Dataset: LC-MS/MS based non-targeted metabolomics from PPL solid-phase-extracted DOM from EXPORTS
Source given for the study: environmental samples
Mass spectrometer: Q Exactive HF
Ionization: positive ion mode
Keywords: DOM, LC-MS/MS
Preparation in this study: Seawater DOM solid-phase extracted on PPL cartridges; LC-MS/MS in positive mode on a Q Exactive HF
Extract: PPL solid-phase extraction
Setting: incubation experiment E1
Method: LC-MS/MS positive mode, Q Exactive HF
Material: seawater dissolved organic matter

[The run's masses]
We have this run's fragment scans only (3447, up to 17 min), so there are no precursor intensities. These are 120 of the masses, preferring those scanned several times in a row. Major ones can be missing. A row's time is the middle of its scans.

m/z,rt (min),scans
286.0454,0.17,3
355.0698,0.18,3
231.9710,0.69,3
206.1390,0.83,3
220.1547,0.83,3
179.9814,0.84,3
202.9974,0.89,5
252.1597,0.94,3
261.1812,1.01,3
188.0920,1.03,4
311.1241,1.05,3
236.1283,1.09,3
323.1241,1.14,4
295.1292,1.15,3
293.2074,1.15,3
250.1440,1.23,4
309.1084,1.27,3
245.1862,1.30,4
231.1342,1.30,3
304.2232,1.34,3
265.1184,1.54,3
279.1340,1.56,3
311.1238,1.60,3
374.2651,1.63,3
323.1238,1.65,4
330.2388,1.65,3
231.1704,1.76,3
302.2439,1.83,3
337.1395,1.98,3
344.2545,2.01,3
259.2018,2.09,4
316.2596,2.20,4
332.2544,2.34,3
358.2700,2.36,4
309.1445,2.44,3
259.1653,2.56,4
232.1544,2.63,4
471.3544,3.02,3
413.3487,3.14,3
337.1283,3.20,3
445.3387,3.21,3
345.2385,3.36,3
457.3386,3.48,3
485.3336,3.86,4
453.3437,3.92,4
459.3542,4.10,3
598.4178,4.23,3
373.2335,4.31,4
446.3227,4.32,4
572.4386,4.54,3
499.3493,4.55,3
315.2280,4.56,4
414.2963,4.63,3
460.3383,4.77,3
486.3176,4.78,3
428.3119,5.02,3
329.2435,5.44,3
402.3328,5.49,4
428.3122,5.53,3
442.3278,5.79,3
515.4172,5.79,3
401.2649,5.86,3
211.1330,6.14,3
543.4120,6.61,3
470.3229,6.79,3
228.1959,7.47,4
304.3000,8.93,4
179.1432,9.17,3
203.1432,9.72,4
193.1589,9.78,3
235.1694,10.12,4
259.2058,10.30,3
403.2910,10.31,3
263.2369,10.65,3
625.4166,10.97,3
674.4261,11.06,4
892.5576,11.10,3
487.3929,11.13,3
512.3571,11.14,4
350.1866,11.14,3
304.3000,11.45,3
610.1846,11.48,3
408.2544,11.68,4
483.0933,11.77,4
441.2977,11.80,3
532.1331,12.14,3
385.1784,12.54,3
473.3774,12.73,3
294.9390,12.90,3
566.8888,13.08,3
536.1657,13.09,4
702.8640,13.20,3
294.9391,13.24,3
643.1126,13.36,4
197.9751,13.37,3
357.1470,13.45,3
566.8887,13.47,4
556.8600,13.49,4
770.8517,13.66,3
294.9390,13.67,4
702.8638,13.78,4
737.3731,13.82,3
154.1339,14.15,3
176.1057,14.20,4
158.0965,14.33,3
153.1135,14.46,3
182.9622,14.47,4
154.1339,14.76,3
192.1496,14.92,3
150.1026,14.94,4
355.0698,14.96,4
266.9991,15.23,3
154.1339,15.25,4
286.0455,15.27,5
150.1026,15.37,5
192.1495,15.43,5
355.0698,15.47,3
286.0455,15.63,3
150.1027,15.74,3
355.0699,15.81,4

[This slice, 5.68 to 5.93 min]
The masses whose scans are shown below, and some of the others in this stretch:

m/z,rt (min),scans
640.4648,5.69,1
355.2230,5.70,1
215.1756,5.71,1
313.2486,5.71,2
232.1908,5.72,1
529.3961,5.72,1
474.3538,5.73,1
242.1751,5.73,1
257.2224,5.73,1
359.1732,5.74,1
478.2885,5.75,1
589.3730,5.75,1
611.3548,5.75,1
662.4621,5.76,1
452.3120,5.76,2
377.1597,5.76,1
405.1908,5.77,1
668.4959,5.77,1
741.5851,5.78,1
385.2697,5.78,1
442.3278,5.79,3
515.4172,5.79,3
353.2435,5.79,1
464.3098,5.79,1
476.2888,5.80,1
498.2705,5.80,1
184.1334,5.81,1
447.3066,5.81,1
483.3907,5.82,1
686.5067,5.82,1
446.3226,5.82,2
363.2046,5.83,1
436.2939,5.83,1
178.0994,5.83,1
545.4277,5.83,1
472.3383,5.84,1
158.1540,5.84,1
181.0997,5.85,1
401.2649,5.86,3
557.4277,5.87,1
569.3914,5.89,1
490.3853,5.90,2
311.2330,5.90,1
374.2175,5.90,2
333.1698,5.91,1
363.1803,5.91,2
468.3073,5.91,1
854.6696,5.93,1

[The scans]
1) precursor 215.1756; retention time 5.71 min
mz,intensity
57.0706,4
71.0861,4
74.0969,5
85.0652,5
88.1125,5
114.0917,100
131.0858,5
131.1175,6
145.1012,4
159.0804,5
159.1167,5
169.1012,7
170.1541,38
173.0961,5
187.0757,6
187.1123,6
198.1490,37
Likely formula C11H22N2O2 ([M+H]+, ion C11H23N2O2+).
Peak assignments:
  57.0706 = C4H9+
  71.0861 = C5H11+
  74.0969 = C4H12N+
  85.0652 = C5H9O+
  88.1125 = C5H14N+
  114.0917 = C6H12NO+
  131.1175 = C6H15N2O+ (C5H8O lost)
  170.1541 = C10H20NO+ (CH3NO lost)
  198.1490 = C11H20NO2+ (NH3 lost)

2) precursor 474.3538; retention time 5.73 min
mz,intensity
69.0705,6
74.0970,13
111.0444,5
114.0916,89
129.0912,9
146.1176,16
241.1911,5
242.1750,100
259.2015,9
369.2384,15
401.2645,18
Likely formula C24H44N2O6 ([M+NH4]+, ion C24H48N3O6+).
Peak assignments:
  69.0705 = C5H9+
  74.0970 = C4H12N+
  111.0444 = C6H7O2+
  114.0916 = C6H12NO+
  129.0912 = C7H13O2+
  146.1176 = C7H16NO2+
  241.1911 = C13H25N2O2+
  242.1750 = C13H24NO3+
  259.2015 = C13H27N2O3+
  401.2645 = C20H37N2O6+ (C4H11N lost)

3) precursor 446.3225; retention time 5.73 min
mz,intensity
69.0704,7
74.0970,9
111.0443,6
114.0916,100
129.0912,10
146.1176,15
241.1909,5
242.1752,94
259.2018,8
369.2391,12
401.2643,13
Ion formula probably C22H44N3O6+.
Peak assignments:
  69.0704 = C5H9+
  74.0970 = C4H12N+
  111.0443 = C6H7O2+
  114.0916 = C6H12NO+
  129.0912 = C7H13O2+
  146.1176 = C7H16NO2+
  241.1909 = C13H25N2O2+
  242.1752 = C13H24NO3+
  259.2018 = C13H27N2O3+
  369.2391 = C19H33N2O5+

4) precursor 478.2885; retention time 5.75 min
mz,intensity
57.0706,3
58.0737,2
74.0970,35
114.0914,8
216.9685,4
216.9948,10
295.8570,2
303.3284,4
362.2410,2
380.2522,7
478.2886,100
By mass alone: 114.0914 C6H12NO+, 74.0970 C4H12N+.

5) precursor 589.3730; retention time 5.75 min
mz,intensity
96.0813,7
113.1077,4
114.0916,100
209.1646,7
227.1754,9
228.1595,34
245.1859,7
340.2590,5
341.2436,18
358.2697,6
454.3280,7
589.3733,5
Ion formula probably C29H54ClN4O6+.
Structure candidates for C29H53ClN4O6 [M+H]+, most likely first:
  0.15 O=C(O)CCCCCNC(=O)CCCCCNC(=O)CCCCCNC(=O)CCCCCNC(=O)CCCCCl (in silico)
  0.85 none of these
Peak assignments:
  96.0813 = C6H10N+
  113.1077 = C6H13N2+
  114.0916 = C6H12NO+
  209.1646 = C12H21N2O+
  227.1754 = C12H23N2O2+
  228.1595 = C12H22NO3+
  245.1859 = C12H25N2O3+
  341.2436 = C18H33N2O4+
  454.3280 = C24H44N3O5+
  589.3733 = C29H54ClN4O6+ precursor

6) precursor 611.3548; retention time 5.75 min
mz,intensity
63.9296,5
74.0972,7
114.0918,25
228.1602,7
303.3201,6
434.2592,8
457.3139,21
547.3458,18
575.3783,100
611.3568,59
Losses from the precursor: HCl to 575.3783. By mass alone: 114.0918 C6H12NO+.

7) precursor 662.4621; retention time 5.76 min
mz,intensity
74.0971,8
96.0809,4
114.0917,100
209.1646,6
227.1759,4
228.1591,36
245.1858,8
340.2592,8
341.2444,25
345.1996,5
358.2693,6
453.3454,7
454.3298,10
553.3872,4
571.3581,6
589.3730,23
By mass alone: 114.0917 C6H12NO+, 74.0971 C4H12N+.

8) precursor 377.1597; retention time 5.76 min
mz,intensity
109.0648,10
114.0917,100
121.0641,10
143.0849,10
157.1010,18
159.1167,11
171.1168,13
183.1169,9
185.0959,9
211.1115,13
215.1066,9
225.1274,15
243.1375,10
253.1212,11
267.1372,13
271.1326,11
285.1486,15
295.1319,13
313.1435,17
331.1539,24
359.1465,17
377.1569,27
Likely formula C20H24O7 ([M+H]+, ion C20H25O7+).

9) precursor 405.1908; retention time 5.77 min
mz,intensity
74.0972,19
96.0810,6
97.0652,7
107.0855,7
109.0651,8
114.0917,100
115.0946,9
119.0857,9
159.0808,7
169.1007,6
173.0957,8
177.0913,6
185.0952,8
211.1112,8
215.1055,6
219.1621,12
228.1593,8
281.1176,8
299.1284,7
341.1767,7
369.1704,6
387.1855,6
Ion formula probably C22H29O7+. A better scan would help confirm this. Some main peaks are unassigned, so the spectrum may be mixed.

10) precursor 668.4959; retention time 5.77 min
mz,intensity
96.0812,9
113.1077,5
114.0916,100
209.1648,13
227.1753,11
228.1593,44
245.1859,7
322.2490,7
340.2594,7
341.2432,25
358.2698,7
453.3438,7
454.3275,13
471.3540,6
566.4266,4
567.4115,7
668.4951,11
Likely formula C35H65N5O7 ([M+H]+, ion C35H66N5O7+).
Structure candidates for C35H65N5O7 [M+H]+, most likely first:
  0.07 CCCCC(=O)NCCCCCC(=O)NCCCCCC(=O)NCCCCCC(=O)NCCCCCC(=O)NCCCCCC(=O)O (in silico)
  0.03 CC(C)CC(=O)NCCCCCC(=O)NCCCCCC(=O)NCCCCCC(=O)NCCCCCC(=O)NCCCCCC(=O)O (in silico)
  0.90 none of these
Peak assignments:
  96.0812 = C6H10N+
  113.1077 = C6H13N2+
  114.0916 = C6H12NO+
  209.1648 = C12H21N2O+
  227.1753 = C12H23N2O2+
  228.1593 = C12H22NO3+
  245.1859 = C12H25N2O3+
  322.2490 = C18H32N3O2+
  340.2594 = C18H34N3O3+
  341.2432 = C16H31N5O3+•
  453.3438 = C24H45N4O4+
  454.3275 = C24H44N3O5+
  471.3540 = C24H47N4O5+
  567.4115 = C30H55N4O6+
  668.4951 = C35H66N5O7+ precursor

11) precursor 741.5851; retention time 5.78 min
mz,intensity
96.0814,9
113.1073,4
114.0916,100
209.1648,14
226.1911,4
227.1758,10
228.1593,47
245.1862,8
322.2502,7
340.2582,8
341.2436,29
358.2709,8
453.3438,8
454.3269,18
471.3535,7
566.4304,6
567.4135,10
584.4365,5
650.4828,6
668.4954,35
By mass alone: 114.0916 C6H12NO+, 96.0814 C6H10N+.

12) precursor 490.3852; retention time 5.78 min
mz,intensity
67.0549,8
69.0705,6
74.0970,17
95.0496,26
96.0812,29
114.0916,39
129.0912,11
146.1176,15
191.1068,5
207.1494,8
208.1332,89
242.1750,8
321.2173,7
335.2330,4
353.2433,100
By mass alone: 146.1176 C7H16NO2+, 129.0912 C7H13O2+, 114.0916 C6H12NO+, 96.0812 C6H10N+, 95.0496 C6H7O+, 74.0970 C4H12N+, 69.0705 C5H9+, 67.0549 C5H7+.

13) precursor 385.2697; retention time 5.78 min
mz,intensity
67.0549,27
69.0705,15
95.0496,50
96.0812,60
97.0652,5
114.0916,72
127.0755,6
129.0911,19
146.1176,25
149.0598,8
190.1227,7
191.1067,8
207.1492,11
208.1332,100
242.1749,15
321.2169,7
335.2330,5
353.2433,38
Likely formula C20H36N2O5 ([M+H]+, ion C20H37N2O5+).
Peak assignments:
  67.0549 = C5H7+
  69.0705 = C5H9+
  95.0496 = C6H7O+
  96.0812 = C6H10N+
  97.0652 = C6H9O+
  114.0916 = C6H12NO+
  127.0755 = C7H11O2+
  129.0911 = C7H13O2+
  146.1176 = C7H16NO2+
  149.0598 = C9H9O2+
  190.1227 = C12H16NO+
  191.1067 = C12H15O2+
  207.1492 = C12H19N2O+
  208.1332 = C12H18NO2+
  242.1749 = C13H24NO3+
  335.2330 = C19H31N2O3+

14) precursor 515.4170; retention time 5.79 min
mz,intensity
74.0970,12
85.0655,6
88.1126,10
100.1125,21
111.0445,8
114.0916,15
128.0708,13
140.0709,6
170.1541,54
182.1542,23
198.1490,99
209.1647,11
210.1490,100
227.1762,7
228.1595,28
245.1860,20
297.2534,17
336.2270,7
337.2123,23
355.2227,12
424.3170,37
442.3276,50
By mass alone: 170.1541 C10H20NO+, 140.0709 C7H10NO2+, 128.0708 C6H10NO2+, 114.0916 C6H12NO+, 111.0445 C6H7O2+, 100.1125 C6H14N+, 88.1126 C5H14N+, 85.0655 C5H9O+, 74.0970 C4H12N+. Ranked ion formulas (unconfirmed): C27H55N4O5+, score 0.10.

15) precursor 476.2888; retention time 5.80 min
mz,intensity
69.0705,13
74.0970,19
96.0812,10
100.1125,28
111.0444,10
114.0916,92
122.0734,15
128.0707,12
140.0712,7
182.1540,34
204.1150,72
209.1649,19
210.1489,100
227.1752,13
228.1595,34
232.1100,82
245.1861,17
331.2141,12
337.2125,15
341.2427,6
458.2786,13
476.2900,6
Losses from the precursor: H2O to 458.2786. By mass alone: 140.0712 C7H10NO2+, 128.0707 C6H10NO2+, 114.0916 C6H12NO+, 111.0444 C6H7O2+, 100.1125 C6H14N+, 96.0812 C6H10N+, 74.0970 C4H12N+, 69.0705 C5H9+. Ranked ion formulas (unconfirmed): C27H39N3NaO3+, score 0.19.

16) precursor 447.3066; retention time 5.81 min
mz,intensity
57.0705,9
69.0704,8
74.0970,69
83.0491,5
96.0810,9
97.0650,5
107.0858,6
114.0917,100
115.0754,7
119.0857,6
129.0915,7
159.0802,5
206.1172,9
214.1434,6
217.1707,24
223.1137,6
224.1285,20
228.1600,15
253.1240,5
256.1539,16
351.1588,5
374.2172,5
Likely formula C22H39NO7 ([M+NH4]+, ion C22H43N2O7+).
Peak assignments:
  57.0705 = C4H9+
  69.0704 = C5H9+
  74.0970 = C4H12N+
  83.0491 = C5H7O+
  96.0810 = C6H10N+
  97.0650 = C6H9O+
  107.0858 = C8H11+
  114.0917 = C6H12NO+
  115.0754 = C6H11O2+
  119.0857 = C9H11+
  129.0915 = C7H13O2+
  159.0802 = C11H11O+
  206.1172 = C12H16NO2+
  214.1434 = C11H20NO3+
  217.1707 = C14H21N2+
  224.1285 = C12H18NO3+
  228.1600 = C12H22NO3+
  374.2172 = C18H32NO7+ (C4H11N lost)

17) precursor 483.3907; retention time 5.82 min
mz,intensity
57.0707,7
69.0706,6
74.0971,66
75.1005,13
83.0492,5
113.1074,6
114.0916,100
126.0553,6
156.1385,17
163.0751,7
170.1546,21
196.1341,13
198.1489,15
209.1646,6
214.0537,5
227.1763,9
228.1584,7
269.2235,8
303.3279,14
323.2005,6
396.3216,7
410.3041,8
Likely formula C26H50N4O4 ([M+H]+, ion C26H51N4O4+). A better scan would help confirm this.
Peak assignments:
  57.0707 = C4H9+
  69.0706 = C5H9+
  74.0971 = C4H12N+
  83.0492 = C5H7O+
  113.1074 = C6H13N2+
  114.0916 = C6H12NO+
  126.0553 = C6H8NO2+
  156.1385 = C9H18NO+
  163.0751 = C10H11O2+
  170.1546 = C10H20NO+
  196.1341 = C11H18NO2+
  198.1489 = C11H20NO2+
  209.1646 = C12H21N2O+
  227.1763 = C12H23N2O2+
  269.2235 = C15H29N2O2+

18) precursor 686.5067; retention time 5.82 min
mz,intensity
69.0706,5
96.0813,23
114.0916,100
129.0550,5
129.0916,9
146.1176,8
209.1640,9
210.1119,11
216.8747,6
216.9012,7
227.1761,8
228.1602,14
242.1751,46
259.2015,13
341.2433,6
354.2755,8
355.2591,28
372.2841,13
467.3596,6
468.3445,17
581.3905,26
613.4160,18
Likely formula C35H64N4O8 ([M+NH4]+, ion C35H68N5O8+).
Peak assignments:
  69.0706 = C5H9+
  96.0813 = C6H10N+
  114.0916 = C6H12NO+
  129.0550 = C6H9O3+
  129.0916 = C7H13O2+
  146.1176 = C7H16NO2+
  210.1119 = C9H14N4O2+•
  227.1761 = C12H23N2O2+
  228.1602 = C12H22NO3+
  242.1751 = C13H24NO3+
  259.2015 = C13H27N2O3+
  354.2755 = C19H36N3O3+
  468.3445 = C25H46N3O5+

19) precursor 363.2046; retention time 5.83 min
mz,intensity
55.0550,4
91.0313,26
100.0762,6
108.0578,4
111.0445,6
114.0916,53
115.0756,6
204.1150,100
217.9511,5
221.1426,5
By mass alone: 115.0756 C6H11O2+, 114.0916 C6H12NO+, 111.0445 C6H7O2+, 100.0762 C5H10NO+.

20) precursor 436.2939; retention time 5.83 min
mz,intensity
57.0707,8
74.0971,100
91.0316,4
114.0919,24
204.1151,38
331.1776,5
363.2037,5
By mass alone: 114.0919 C6H12NO+, 74.0971 C4H12N+.

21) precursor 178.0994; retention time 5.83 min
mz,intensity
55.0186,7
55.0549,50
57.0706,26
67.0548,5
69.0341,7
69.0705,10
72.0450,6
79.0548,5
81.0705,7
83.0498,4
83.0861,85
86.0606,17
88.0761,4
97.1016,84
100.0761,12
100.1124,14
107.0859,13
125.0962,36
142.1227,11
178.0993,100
Likely formula C8H16ClNO ([M+H]+, ion C8H17ClNO+).
Structure candidates for C8H16ClNO [M+H]+, most likely first:
  0.34 8-chlorooctanamide, NC(=O)CCCCCCCCl
  0.06 3-chlorooctanamide, CCCCCC(Cl)CC(N)=O
  0.60 none of these
Peak assignments:
  55.0186 = C3H3O+
  55.0549 = C4H7+
  57.0706 = C4H9+
  67.0548 = C5H7+
  69.0341 = C4H5O+
  69.0705 = C5H9+
  72.0450 = C3H6NO+
  79.0548 = C6H7+
  81.0705 = C6H9+
  83.0498 = C5H7O+
  83.0861 = C6H11+ (C2H6ClNO lost)
  86.0606 = C4H8NO+ (C4H9Cl lost)
  88.0761 = C4H10NO+ (C4H7Cl lost)
  97.1016 = C7H13+ (CH4ClNO lost)
  100.0761 = C5H10NO+ (C3H7Cl lost)
  100.1124 = C6H14N+ (C2H3ClO lost)
  142.1227 = C8H16NO+ (HCl lost)
  178.0993 = C8H17ClNO+ precursor

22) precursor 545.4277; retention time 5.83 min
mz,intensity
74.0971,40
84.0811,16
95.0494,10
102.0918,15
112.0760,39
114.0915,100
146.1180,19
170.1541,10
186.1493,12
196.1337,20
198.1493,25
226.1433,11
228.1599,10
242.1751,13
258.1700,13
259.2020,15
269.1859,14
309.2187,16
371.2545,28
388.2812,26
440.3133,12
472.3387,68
Ion formula probably C28H57N4O6+.
Peak assignments:
  74.0971 = C4H12N+
  84.0811 = C5H10N+
  95.0494 = C6H7O+
  102.0918 = C5H12NO+
  112.0760 = C6H10NO+
  114.0915 = C6H12NO+
  146.1180 = C7H16NO2+
  170.1541 = C10H20NO+
  186.1493 = C10H20NO2+
  196.1337 = C11H18NO2+
  198.1493 = C11H20NO2+
  226.1433 = C10H18N4O2+•
  228.1599 = C12H22NO3+
  242.1751 = C13H24NO3+
  258.1700 = C13H24NO4+
  259.2020 = C13H27N2O3+
  269.1859 = C14H25N2O3+
  371.2545 = C19H35N2O5+
  388.2812 = C19H38N3O5+
  440.3133 = C25H44O6+•
  472.3387 = C24H46N3O6+ (C4H11N lost)

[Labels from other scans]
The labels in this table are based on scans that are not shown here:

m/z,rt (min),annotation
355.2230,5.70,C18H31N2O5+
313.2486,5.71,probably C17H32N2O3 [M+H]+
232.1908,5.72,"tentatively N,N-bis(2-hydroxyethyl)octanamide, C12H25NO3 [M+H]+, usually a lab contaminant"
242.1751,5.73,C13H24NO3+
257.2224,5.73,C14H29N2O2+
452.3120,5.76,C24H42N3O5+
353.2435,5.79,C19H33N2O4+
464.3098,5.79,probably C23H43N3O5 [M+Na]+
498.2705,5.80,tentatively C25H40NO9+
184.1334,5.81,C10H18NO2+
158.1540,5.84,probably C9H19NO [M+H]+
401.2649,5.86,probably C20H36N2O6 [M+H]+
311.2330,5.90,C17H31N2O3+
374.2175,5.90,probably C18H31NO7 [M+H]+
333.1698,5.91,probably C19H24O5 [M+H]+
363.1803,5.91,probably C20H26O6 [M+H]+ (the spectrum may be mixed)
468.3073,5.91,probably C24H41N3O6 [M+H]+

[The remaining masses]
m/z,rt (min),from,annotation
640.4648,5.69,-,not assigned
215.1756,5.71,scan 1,probably C11H22N2O2 [M+H]+
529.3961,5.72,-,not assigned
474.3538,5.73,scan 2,probably C24H44N2O6 [M+NH4]+
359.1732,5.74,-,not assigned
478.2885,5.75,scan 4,not assigned
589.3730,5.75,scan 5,tentatively C29H54ClN4O6+
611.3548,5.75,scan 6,not assigned
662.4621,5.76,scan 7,not assigned
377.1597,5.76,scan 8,probably C20H24O7 [M+H]+
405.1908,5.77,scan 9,tentatively C22H29O7+ (the spectrum may be mixed)
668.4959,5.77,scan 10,probably C35H65N5O7 [M+H]+
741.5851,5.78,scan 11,not assigned
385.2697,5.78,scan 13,probably C20H36N2O5 [M+H]+
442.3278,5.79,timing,probably [M+H]+ of the molecule that gives 464.3098 (C23H43N3O5)
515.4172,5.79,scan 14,not assigned
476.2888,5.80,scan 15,not assigned
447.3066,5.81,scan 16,probably C22H39NO7 [M+NH4]+
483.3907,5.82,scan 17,probably C26H50N4O4 [M+H]+
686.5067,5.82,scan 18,probably C35H64N4O8 [M+NH4]+
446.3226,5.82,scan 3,tentatively C22H44N3O6+
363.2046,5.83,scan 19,not assigned
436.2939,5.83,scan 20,not assigned
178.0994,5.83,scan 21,probably C8H16ClNO [M+H]+
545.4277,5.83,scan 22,tentatively C28H57N4O6+
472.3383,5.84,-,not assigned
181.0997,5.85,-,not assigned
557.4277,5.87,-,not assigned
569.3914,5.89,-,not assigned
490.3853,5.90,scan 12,not assigned
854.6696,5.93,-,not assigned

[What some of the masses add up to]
- At 5.79 min, 2 masses probably come from one molecule, C23H43N3O5: 464.3098 [M+Na]+ and 442.3278 [M+H]+.